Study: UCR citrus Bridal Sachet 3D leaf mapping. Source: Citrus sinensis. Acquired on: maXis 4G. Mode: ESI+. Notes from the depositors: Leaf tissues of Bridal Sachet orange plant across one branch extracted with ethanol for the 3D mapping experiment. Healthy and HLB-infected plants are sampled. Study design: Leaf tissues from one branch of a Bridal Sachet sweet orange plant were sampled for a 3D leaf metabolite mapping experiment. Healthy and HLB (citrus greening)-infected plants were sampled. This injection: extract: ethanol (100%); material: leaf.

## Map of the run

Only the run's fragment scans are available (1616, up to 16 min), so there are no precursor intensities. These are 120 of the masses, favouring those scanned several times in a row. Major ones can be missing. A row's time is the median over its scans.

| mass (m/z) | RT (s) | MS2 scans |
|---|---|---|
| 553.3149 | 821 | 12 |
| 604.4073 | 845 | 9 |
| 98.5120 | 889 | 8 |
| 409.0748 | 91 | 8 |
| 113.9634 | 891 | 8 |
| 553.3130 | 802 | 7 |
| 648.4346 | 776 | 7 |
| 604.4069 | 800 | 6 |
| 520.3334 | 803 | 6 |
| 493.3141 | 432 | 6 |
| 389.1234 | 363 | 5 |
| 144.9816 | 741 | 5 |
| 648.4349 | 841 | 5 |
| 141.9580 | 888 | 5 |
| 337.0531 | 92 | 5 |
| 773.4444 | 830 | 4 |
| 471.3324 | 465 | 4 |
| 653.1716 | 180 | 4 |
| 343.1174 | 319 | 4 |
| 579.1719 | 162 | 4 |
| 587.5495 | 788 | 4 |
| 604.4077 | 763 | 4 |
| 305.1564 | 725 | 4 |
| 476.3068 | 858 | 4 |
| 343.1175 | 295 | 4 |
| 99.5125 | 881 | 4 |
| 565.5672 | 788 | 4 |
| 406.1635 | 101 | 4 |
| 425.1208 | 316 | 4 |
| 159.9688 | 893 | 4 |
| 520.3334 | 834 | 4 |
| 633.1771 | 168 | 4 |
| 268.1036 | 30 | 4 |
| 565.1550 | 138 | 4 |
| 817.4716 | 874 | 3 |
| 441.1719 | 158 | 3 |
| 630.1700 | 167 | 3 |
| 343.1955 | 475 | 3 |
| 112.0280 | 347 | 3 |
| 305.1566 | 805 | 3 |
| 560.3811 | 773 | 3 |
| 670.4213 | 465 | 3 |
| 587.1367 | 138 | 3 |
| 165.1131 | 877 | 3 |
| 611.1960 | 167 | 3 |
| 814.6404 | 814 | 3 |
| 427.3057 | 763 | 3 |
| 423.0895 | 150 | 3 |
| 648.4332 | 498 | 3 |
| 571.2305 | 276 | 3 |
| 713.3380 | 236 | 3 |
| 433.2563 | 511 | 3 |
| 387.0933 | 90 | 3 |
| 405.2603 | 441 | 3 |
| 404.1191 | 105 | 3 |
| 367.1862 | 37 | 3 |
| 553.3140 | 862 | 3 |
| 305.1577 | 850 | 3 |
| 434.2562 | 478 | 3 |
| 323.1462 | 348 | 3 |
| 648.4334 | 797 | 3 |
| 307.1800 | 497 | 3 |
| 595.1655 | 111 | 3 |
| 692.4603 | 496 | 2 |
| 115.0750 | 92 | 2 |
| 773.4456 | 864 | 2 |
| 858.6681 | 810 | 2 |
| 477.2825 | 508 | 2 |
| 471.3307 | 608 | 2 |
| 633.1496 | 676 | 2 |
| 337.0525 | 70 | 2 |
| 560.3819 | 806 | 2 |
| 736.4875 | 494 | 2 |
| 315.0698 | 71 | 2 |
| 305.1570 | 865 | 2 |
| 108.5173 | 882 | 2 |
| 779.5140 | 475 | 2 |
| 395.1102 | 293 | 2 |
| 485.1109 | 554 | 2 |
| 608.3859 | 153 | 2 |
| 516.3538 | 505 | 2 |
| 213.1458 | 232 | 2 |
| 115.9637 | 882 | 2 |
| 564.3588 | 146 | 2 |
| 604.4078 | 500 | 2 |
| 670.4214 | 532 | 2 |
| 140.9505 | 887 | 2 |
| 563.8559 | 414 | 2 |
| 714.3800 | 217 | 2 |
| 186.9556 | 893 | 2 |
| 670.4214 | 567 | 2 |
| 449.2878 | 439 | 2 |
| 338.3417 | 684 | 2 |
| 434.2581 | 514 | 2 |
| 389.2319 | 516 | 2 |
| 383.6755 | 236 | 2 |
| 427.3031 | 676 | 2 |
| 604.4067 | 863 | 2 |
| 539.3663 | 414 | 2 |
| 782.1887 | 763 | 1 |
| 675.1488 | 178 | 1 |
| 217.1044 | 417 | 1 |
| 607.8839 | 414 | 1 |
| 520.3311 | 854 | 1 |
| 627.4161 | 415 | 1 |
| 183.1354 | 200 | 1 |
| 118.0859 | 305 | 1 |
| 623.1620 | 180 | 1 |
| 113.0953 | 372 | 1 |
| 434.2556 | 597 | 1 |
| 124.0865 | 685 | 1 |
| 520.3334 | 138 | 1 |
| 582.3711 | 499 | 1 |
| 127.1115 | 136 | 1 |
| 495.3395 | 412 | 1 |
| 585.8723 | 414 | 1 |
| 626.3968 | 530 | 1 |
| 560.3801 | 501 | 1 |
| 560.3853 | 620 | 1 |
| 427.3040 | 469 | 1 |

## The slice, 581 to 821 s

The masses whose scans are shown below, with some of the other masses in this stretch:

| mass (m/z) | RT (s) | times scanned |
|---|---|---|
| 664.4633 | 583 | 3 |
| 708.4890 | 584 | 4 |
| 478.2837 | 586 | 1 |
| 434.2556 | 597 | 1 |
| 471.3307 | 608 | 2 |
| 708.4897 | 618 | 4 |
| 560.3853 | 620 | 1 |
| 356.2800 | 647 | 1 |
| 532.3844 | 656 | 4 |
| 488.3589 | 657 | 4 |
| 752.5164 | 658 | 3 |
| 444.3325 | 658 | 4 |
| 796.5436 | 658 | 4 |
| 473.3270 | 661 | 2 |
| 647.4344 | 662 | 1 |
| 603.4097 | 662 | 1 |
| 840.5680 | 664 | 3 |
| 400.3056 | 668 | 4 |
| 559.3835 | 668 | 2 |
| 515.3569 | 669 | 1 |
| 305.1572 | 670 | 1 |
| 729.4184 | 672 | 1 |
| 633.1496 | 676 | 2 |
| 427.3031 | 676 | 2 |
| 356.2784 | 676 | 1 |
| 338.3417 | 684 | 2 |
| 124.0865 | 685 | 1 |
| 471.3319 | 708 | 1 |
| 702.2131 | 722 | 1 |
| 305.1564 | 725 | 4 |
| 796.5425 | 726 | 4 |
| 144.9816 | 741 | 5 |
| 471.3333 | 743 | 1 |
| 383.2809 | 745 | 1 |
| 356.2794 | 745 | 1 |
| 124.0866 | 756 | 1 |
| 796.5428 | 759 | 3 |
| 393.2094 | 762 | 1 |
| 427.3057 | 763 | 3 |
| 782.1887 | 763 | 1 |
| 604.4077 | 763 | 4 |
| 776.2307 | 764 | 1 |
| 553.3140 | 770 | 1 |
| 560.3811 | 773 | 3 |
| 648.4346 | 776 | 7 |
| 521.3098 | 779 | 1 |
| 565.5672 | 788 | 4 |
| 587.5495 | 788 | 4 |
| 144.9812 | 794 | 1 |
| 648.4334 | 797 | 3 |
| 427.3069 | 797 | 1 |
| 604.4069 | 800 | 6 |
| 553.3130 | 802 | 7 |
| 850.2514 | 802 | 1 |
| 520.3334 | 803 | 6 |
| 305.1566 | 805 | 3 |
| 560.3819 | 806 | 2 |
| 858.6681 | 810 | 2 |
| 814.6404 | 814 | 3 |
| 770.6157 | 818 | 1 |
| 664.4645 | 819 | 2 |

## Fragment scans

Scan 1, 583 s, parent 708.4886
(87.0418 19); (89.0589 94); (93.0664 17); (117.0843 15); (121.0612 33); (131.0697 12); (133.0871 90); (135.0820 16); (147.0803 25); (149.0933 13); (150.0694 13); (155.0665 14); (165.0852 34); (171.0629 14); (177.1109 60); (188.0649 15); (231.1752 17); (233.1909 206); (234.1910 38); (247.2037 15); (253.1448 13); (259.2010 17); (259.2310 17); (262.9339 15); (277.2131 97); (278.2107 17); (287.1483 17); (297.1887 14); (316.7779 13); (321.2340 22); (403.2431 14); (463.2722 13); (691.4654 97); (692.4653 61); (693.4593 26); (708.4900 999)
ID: Ion formula C36H70NO12+; adduct and structure open.
Peak assignments: 708.4900: precursor; 691.4654: C36H67O12+ (loss of NH3); 297.1887: C13H29O7+; 287.1483: C14H23O6+; 278.2107: C17H28NO2+; 277.2131: C18H29O2+; 247.2037: C17H27O+; 231.1752: C16H23O+; 171.0629: C8H11O4+; 147.0803: C10H11O+; 131.0697: C6H11O3+; 89.0589: C4H9O2+

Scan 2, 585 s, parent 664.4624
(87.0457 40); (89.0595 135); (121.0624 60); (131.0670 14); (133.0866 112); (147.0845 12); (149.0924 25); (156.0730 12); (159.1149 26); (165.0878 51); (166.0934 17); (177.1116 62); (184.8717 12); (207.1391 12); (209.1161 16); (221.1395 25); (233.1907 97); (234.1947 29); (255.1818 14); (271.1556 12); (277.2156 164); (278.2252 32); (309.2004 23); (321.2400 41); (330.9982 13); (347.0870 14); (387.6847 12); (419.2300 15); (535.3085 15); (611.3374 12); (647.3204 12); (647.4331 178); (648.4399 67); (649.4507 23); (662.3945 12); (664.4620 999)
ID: C34H66NO11+; most likely C34H62O11 as [M+NH4]+. No structure assigned. Class: Benzene and substituted derivatives.
Ranked candidates for C34H62O11 [M+NH4]+: Oxtoxynol-10, CC(C)(C)CC(C)(C)c1ccc(OCCOCCOCCOCCOCCOCCOCCOCCOCCOCCO)cc1: 0.58; CCCCCCCCc1ccc(OCCOCCOCCOCCOCCOCCOCCOCCOCCOCCO)cc1: 0.06; CCCCCC(C)(C)c1ccc(OCCOCCOCCOCCOCCOCCOCCOCCOCCOCCO)cc1: 0.04; CC(C)(C)c1ccc(OCCOCCOCCOCCOCCOCCOCCOCCOCCOCCO)c(C(C)(C)C)c1: 0.03; not listed: 0.29
Peak assignments: 664.4620: precursor; 647.4331: C34H63O11+ (loss of NH3); 535.3085: C26H47O11+; 419.2300: C20H35O9+; 321.2400: C20H33O3+; 277.2156: C18H29O2+; 209.1161: C12H17O3+; 207.1391: C13H19O2+; 159.1149: C12H15+; 89.0595: C4H9O2+

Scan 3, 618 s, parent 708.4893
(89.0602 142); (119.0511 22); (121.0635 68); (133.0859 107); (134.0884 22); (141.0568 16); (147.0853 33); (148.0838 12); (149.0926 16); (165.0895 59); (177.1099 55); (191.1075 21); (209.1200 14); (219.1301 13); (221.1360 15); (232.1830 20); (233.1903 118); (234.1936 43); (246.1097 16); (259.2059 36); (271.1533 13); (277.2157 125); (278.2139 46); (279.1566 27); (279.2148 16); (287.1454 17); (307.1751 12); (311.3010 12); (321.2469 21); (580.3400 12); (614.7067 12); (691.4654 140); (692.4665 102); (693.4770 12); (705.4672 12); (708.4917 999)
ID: C36H70NO12+; most likely C36H66O12 as [M+NH4]+. No structure assigned.
Ranked candidates for C36H66O12 [M+NH4]+: Octoxynol-11, CC(C)(C)CC(C)(C)c1ccc(OCCOCCOCCOCCOCCOCCOCCOCCOCCOCCOCCO)cc1: 0.51; CCCCCCCCc1ccc(OCCOCCOCCOCCOCCOCCOCCOCCOCCOCCOCCO)cc1: 0.11; not listed: 0.38
Peak assignments: 708.4917: precursor; 691.4654: C36H67O12+ (loss of NH3); 307.1751: C14H27O7+; 287.1454: C14H23O6+; 279.1566: C16H23O4+; 277.2157: C18H29O2+; 271.1533: C14H23O5+; 259.2059: C18H27O+; 246.1097: C14H16NO3+; 221.1360: C10H21O5+; 191.1075: C12H15O2+; 165.0895: C10H13O2+; 121.0635: C8H9O+; 89.0602: C4H9O2+

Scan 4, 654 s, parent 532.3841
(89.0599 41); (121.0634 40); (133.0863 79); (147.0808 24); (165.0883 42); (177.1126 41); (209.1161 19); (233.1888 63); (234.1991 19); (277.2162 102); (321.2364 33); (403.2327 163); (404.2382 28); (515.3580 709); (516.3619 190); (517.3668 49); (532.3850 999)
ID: [M+NH4]+ of C28H50O8, probably CC(C)(C)CC(C)(C)c1ccc(OCCOCCOCCOCCOCCOCCOCCO)cc1. Class: Benzene and substituted derivatives.
Ranked candidates for C28H50O8 [M+NH4]+: CC(C)(C)CC(C)(C)c1ccc(OCCOCCOCCOCCOCCOCCOCCO)cc1: 0.76; CCCCCC(C)(C)c1ccc(OCCOCCOCCOCCOCCOCCOCCO)cc1: 0.04; not listed: 0.20
Peak assignments: 532.3850: precursor; 515.3580: C28H51O8+ (loss of NH3); 403.2327: C20H35O8+ (*c1ccc(OCCOCCOCCOCCOCCOCCOCCO)cc1); 277.2162: C18H29O2+ (*CCOCCOc1ccc(C(C)(C)CC(C)(C)C)cc1); 121.0634: C8H9O+

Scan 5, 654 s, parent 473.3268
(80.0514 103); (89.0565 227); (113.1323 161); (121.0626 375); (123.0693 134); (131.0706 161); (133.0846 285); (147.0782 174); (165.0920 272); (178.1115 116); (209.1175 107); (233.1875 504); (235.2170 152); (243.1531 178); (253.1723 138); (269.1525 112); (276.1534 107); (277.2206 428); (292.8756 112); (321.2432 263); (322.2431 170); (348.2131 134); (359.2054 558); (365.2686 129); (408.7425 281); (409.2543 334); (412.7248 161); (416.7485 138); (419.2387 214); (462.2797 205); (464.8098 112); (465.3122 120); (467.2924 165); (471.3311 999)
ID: Ion formula probably C26H47O7+. What was isolated is the M+2 isotope of that ion.

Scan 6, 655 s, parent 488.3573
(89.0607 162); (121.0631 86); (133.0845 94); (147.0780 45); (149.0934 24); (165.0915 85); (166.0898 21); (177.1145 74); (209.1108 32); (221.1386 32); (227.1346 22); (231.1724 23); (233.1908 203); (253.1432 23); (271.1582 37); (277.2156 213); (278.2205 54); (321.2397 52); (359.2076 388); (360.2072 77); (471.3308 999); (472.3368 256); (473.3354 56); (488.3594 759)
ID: [M+NH4]+ of C26H46O7, probably CC(C)(C)CC(C)(C)c1ccc(OCCOCCOCCOCCOCCOCCO)cc1. Class: Benzene and substituted derivatives.
Ranked candidates for C26H46O7 [M+NH4]+: CC(C)(C)CC(C)(C)c1ccc(OCCOCCOCCOCCOCCOCCO)cc1: 0.76; not listed: 0.24
Peak assignments: 488.3594: precursor; 471.3308: C26H47O7+ (loss of NH3); 359.2076: C18H31O7+ (*c1ccc(OCCOCCOCCOCCOCCOCCO)cc1); 165.0915: C10H13O2+; 121.0631: C8H9O+

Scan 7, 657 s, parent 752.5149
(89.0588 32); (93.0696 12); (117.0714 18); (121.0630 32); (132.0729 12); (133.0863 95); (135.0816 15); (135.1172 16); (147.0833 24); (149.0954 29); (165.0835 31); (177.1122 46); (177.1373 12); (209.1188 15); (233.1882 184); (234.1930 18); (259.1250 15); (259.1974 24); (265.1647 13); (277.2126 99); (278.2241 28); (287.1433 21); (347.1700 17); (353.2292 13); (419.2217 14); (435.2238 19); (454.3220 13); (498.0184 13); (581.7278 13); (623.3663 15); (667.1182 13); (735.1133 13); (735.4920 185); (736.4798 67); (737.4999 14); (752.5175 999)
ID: Ion formula probably C38H74NO13+.
Ranked candidates for C38H70O13 [M+NH4]+: CC(C)(C)CC(C)(C)c1ccc(OCCOCCOCCOCCOCCOCCOCCOCCOCCOCCOCCOCCO)cc1: 0.14; CCCCCCCCc1ccc(OCCOCCOCCOCCOCCOCCOCCOCCOCCOCCOCCOCCO)cc1: 0.08; not listed: 0.78
Peak assignments: 752.5175: precursor; 736.4798: C37H70NO13+ (loss of CH4); 735.4920: C38H71O13+ (loss of NH3); 623.3663: C30H55O13+; 435.2238: C20H35O10+; 353.2292: C20H33O5+; 347.1700: C16H27O8+; 287.1433: C21H19O+; 277.2126: C18H29O2+; 265.1647: C12H25O6+; 149.0954: C10H13O+; 135.1172: C10H15+; 121.0630: C8H9O+; 93.0696: C7H9+; 89.0588: C4H9O2+

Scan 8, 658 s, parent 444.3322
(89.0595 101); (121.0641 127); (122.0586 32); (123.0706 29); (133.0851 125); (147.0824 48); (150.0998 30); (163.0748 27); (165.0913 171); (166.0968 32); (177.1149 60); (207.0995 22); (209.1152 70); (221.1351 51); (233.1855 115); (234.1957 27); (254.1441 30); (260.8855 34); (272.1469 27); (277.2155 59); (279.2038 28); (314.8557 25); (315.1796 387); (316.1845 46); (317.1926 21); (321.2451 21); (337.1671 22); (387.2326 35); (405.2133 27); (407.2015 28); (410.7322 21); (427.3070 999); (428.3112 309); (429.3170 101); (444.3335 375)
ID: [M+NH4]+ of C24H42O6, probably CC(C)(C)CC(C)(C)c1ccc(OCCOCCOCCOCCOCCO)cc1. Class: Benzene and substituted derivatives.
Ranked candidates for C24H42O6 [M+NH4]+: CC(C)(C)CC(C)(C)c1ccc(OCCOCCOCCOCCOCCO)cc1: 0.73; CCCCCC(C)(C)c1ccc(OCCOCCOCCOCCOCCO)cc1: 0.05; not listed: 0.22
Peak assignments: 444.3335: precursor; 427.3070: C24H43O6+ (loss of NH3); 315.1796: C16H27O6+ (*c1ccc(OCCOCCOCCOCCOCCO)cc1); 209.1152: C12H17O3+; 165.0913: C10H13O2+; 121.0641: C8H9O+

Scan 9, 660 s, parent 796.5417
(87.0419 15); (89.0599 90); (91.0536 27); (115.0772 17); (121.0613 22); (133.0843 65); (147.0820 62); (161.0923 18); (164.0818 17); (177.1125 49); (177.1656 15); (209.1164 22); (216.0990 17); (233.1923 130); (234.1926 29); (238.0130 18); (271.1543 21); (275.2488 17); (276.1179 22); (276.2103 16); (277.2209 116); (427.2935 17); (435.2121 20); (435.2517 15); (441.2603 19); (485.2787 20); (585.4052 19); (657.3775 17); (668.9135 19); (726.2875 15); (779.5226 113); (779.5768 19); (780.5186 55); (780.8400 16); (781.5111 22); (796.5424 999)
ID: Ion formula probably C40H78NO14+. A better scan would help confirm this.

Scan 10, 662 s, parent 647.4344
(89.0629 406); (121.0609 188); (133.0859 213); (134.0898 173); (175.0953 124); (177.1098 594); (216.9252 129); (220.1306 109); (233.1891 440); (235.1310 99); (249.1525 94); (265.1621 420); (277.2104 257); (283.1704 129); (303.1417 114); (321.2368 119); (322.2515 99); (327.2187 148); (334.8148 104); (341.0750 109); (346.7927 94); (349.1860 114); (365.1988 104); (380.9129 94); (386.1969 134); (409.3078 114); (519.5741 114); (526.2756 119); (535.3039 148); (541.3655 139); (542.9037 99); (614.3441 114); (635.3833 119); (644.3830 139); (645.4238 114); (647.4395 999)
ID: Ion formula probably C34H63O11+.

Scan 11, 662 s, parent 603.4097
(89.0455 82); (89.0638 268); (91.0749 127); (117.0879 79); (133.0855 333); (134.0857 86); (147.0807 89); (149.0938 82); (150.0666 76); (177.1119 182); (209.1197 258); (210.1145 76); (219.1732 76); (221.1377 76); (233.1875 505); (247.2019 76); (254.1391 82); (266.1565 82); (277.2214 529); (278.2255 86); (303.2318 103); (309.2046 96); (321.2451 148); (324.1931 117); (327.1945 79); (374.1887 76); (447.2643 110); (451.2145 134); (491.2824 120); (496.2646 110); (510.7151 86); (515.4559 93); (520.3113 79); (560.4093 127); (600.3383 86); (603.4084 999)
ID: Ion formula probably C32H59O10+.

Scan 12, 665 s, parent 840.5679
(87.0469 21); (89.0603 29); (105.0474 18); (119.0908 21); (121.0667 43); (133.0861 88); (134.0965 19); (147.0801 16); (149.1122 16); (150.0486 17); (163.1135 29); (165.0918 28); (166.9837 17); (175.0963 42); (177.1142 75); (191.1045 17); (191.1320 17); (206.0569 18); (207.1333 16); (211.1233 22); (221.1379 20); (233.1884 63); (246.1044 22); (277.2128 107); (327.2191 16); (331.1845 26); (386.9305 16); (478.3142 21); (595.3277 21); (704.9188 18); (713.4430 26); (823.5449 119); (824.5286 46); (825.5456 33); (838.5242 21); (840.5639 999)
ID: Ion formula probably C42H82NO15+. A better scan would help confirm this.
Ranked candidates for C42H78O15 [M+NH4]+: CCCCCCCCc1ccc(OCCOCCOCCOCCOCCOCCOCCOCCOCCOCCOCCOCCOCCOCCO)cc1: 0.10; Triton X-100.14, CC(C)(C)CC(C)(C)c1ccc(OCCOCCOCCOCCOCCOCCOCCOCCOCCOCCOCCOCCOCCOCCO)cc1: 0.05; not listed: 0.85
Peak assignments: 840.5639: precursor; 824.5286: C41H78NO15+ (loss of CH4); 823.5449: C42H79O15+ (loss of NH3); 595.3277: C28H51O13+; 277.2128: C18H29O2+; 221.1379: C10H21O5+; 191.1045: C12H15O2+; 175.0963: C8H15O4+; 165.0918: C10H13O2+; 147.0801: C10H11O+; 134.0965: C9H12N+; 89.0603: C4H9O2+

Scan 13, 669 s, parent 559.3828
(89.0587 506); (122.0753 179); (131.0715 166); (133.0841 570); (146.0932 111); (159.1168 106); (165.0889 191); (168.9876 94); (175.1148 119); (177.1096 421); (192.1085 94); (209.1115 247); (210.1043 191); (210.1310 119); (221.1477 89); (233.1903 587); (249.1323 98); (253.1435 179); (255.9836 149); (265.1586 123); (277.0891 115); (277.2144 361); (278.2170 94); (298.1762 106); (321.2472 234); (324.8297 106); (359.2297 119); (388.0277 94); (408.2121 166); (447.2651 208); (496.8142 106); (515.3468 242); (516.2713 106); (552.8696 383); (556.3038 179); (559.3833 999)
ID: Ion formula probably C30H55O9+.

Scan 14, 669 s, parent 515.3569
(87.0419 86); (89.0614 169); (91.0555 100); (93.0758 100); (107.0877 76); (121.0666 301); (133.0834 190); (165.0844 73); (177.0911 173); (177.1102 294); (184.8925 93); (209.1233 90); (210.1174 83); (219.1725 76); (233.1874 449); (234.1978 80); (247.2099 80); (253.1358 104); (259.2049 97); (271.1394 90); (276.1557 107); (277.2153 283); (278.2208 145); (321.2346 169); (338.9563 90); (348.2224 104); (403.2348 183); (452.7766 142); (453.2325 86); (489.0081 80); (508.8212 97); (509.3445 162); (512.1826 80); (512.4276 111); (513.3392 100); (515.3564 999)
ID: Ion formula probably C28H51O8+. Some main peaks are unassigned, so the spectrum may be mixed.

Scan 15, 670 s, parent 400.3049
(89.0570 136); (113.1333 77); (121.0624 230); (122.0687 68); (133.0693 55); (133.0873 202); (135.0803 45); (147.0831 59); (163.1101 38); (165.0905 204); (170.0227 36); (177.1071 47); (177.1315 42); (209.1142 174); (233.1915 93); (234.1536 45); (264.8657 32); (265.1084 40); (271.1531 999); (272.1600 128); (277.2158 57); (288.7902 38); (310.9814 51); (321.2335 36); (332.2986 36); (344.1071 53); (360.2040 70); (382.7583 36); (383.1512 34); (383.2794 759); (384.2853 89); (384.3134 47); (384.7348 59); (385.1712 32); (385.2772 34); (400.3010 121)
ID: Ion formula C22H42NO5+; adduct and structure open. Class: Benzene and substituted derivatives. A better scan would help confirm this.
Peak assignments: 400.3010: precursor; 383.2794: C22H39O5+ (loss of NH3); 271.1531: C14H23O5+; 165.0905: C10H13O2+; 135.0803: C9H11O+; 113.1333: C8H17+

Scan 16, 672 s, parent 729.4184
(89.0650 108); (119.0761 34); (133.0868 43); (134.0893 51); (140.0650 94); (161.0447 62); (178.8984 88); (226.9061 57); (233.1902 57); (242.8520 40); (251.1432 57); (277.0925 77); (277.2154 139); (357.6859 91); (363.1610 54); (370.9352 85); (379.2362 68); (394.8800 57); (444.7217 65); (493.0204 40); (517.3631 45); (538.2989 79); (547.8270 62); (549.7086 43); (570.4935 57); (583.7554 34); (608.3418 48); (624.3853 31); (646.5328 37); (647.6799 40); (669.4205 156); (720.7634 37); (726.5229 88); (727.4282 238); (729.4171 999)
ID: Ion formula probably C36H66KO12+. Another ion of the same compound would help confirm this.

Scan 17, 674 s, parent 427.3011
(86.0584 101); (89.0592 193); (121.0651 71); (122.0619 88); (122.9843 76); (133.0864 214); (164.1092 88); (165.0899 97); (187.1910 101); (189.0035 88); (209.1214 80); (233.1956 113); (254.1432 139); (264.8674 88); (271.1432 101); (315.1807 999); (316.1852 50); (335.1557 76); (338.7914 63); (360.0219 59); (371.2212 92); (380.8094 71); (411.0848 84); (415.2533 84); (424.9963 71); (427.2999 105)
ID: C24H43O6+; most likely C24H42O6 as [M+H]+. No structure assigned. A better scan would help confirm this.
Ranked candidates for C24H42O6 [M+H]+: CC(C)(C)CC(C)(C)c1ccc(OCCOCCOCCOCCOCCO)cc1: 0.47; CCCCCC(C)(C)c1ccc(OCCOCCOCCOCCOCCO)cc1: 0.05; not listed: 0.48
Peak assignments: 427.2999: precursor; 315.1807: C16H27O6+; 165.0899: C10H13O2+; 121.0651: C8H9O+

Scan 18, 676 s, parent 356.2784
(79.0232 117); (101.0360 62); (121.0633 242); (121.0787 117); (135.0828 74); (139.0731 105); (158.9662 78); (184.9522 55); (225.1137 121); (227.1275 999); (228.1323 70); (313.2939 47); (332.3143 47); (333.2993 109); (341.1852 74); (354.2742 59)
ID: [M+NH4]+ of C20H34O4, probably CC(C)(C)CC(C)(C)c1ccc(OCCOCCOCCO)cc1. Class: Benzene and substituted derivatives. A better scan would help confirm this.
Ranked candidates for C20H34O4 [M+NH4]+: CC(C)(C)CC(C)(C)c1ccc(OCCOCCOCCO)cc1: 0.71; not listed: 0.29
Peak assignments: 227.1275: C12H19O4+ (*c1ccc(OCCOCCOCCO)cc1); 121.0633: C8H9O+

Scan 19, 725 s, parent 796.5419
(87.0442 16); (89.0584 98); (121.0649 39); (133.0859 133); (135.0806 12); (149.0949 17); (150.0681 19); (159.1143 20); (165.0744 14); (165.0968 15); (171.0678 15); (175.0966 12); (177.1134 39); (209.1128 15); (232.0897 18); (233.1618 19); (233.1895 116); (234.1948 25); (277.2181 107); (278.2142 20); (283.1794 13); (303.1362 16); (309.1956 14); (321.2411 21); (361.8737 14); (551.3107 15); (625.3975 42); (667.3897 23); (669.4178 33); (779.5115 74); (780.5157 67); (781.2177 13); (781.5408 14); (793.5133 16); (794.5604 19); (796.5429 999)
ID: Ion formula C40H78NO14+; adduct and structure open.
Peak assignments: 796.5429: precursor; 779.5115: C40H75O14+ (loss of NH3); 667.3897: C32H59O14+; 321.2411: C20H33O3+; 303.1362: C21H19O2+; 175.0966: C8H15O4+; 165.0744: C6H13O5+; 149.0949: C10H13O+; 135.0806: C9H11O+; 121.0649: C8H9O+; 89.0584: C4H9O2+; 87.0442: C4H7O2+

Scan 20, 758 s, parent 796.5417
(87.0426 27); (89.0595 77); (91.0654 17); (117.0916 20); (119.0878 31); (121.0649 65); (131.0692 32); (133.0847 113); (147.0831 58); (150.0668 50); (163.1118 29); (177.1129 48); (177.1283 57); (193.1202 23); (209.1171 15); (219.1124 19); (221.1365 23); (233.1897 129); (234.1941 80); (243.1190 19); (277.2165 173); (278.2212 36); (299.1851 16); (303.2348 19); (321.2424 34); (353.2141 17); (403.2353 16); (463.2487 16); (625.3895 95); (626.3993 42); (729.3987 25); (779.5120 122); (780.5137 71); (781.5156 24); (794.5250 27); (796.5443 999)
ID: Ion formula C40H78NO14+; adduct and structure open.
Peak assignments: 796.5443: precursor; 780.5137: C39H74NO14+ (loss of CH4); 779.5120: C40H75O14+ (loss of NH3); 463.2487: C22H39O10+; 353.2141: C16H33O8+; 321.2424: C20H33O3+; 299.1851: C16H27O5+; 277.2165: C18H29O2+; 221.1365: C10H21O5+; 209.1171: C12H17O3+; 193.1202: C12H17O2+; 177.1283: C12H17O+; 163.1118: C11H15O+; 131.0692: C6H11O3+; 121.0649: C8H9O+; 117.0916: C6H13O2+; 89.0595: C4H9O2+; 87.0426: C4H7O2+

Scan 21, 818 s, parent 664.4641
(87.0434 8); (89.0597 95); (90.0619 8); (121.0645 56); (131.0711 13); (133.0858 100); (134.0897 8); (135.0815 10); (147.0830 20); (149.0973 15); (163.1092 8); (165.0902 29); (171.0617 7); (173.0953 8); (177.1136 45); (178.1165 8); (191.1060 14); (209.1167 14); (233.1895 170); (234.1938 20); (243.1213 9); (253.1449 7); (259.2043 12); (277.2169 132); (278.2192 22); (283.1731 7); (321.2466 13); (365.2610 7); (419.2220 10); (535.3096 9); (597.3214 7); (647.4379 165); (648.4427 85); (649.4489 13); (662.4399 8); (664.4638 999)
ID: Ion formula C34H66NO11+; adduct and structure open.
Peak assignments: 664.4638: precursor; 647.4379: C34H63O11+ (loss of NH3); 535.3096: C26H47O11+; 419.2220: C20H35O9+; 277.2169: C18H29O2+; 259.2043: C18H27O+; 243.1213: C12H19O5+; 209.1167: C12H17O3+; 191.1060: C12H15O2+; 173.0953: C12H13O+; 165.0902: C10H13O2+; 135.0815: C9H11O+; 131.0711: C6H11O3+; 121.0645: C8H9O+; 89.0597: C4H9O2+; 87.0434: C4H7O2+

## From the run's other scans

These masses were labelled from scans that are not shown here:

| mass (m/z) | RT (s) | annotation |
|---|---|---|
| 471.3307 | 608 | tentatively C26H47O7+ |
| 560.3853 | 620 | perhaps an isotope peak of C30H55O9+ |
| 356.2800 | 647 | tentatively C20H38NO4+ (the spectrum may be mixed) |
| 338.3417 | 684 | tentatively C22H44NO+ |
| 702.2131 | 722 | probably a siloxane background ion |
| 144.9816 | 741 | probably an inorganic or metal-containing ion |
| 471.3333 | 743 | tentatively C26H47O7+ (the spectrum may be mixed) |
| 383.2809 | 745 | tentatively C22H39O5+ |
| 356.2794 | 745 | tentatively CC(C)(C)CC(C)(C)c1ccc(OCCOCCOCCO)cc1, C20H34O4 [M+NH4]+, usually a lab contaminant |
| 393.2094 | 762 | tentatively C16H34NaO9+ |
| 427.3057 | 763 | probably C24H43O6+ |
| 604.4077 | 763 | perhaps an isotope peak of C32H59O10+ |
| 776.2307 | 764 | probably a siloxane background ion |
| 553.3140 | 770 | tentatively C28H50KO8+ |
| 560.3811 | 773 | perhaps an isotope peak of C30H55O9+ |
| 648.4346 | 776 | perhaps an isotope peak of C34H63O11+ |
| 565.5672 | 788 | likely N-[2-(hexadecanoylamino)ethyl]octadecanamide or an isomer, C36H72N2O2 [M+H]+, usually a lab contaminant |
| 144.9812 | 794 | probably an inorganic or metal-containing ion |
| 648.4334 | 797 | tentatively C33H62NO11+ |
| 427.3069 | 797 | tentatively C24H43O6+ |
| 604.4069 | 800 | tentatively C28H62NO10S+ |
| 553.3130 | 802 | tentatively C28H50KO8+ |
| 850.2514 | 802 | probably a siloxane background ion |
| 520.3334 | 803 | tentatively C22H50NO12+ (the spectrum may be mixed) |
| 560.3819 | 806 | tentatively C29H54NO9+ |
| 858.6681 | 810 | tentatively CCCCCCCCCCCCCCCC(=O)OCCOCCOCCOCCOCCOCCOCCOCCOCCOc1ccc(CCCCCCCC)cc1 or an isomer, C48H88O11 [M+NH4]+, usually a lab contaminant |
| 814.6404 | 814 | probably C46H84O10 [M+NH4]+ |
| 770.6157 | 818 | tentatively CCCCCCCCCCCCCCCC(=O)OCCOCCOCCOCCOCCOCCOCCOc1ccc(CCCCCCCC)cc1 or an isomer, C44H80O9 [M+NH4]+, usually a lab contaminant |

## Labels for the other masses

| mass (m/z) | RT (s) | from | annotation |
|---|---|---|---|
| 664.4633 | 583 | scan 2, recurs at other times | probably C34H62O11 [M+NH4]+ (perhaps background, or a peak's tail) |
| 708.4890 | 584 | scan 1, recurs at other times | C36H70NO12+ (perhaps background, or a peak's tail) |
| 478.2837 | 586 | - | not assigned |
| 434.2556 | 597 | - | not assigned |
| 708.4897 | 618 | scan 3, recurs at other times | probably C36H66O12 [M+NH4]+ (perhaps background, or a peak's tail) |
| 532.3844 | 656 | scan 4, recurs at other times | likely CC(C)(C)CC(C)(C)c1ccc(OCCOCCOCCOCCOCCOCCOCCO)cc1, C28H50O8 [M+NH4]+, usually a lab contaminant (perhaps background, or a peak's tail) |
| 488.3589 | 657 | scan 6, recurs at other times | likely CC(C)(C)CC(C)(C)c1ccc(OCCOCCOCCOCCOCCOCCO)cc1, C26H46O7 [M+NH4]+, usually a lab contaminant (perhaps background, or a peak's tail) |
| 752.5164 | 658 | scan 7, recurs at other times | tentatively C38H74NO13+ (perhaps background, or a peak's tail) |
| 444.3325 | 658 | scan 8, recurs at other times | likely CC(C)(C)CC(C)(C)c1ccc(OCCOCCOCCOCCOCCO)cc1, C24H42O6 [M+NH4]+, usually a lab contaminant (perhaps background, or a peak's tail) |
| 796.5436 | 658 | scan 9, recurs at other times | tentatively C40H78NO14+ (perhaps background, or a peak's tail) |
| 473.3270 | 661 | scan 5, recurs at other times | perhaps an isotope peak of C26H47O7+ (perhaps background, or a peak's tail) |
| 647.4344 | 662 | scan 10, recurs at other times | tentatively C34H63O11+ (perhaps background, or a peak's tail) |
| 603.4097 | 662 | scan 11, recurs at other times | tentatively C32H59O10+ (perhaps background, or a peak's tail) |
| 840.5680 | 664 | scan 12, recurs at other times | tentatively C42H82NO15+ (perhaps background, or a peak's tail) |
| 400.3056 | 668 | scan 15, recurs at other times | probably C22H42NO5+ (perhaps background, or a peak's tail) |
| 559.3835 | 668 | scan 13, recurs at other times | tentatively C30H55O9+ (perhaps background, or a peak's tail) |
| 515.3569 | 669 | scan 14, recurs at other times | tentatively C28H51O8+ (the spectrum may be mixed) (perhaps background, or a peak's tail) |
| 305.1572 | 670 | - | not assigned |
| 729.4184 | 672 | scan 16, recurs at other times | tentatively C36H66KO12+ (perhaps background, or a peak's tail) |
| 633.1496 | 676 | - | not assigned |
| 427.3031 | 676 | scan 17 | probably C24H42O6 [M+H]+ |
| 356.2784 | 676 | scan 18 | likely CC(C)(C)CC(C)(C)c1ccc(OCCOCCOCCO)cc1, C20H34O4 [M+NH4]+, usually a lab contaminant |
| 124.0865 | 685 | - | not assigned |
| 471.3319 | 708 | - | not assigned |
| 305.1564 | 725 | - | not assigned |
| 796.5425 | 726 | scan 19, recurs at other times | C40H78NO14+ (perhaps background, or a peak's tail) |
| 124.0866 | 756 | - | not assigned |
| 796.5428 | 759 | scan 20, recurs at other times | C40H78NO14+ (perhaps background, or a peak's tail) |
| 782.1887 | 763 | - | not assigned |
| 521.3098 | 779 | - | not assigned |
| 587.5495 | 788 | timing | probably [M+Na]+ of the molecule that gives 565.5672 (likely N-[2-(hexadecanoylamino)ethyl]octadecanamide or an isomer), usually a lab contaminant |
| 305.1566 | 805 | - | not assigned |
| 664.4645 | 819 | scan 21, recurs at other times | C34H66NO11+ (perhaps background, or a peak's tail) |

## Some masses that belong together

- At 788 s, 2 masses probably come from one molecule, likely N-[2-(hexadecanoylamino)ethyl]octadecanamide or an isomer (C36H72N2O2), usually a lab contaminant: 565.5672 [M+H]+ and 587.5495 [M+Na]+.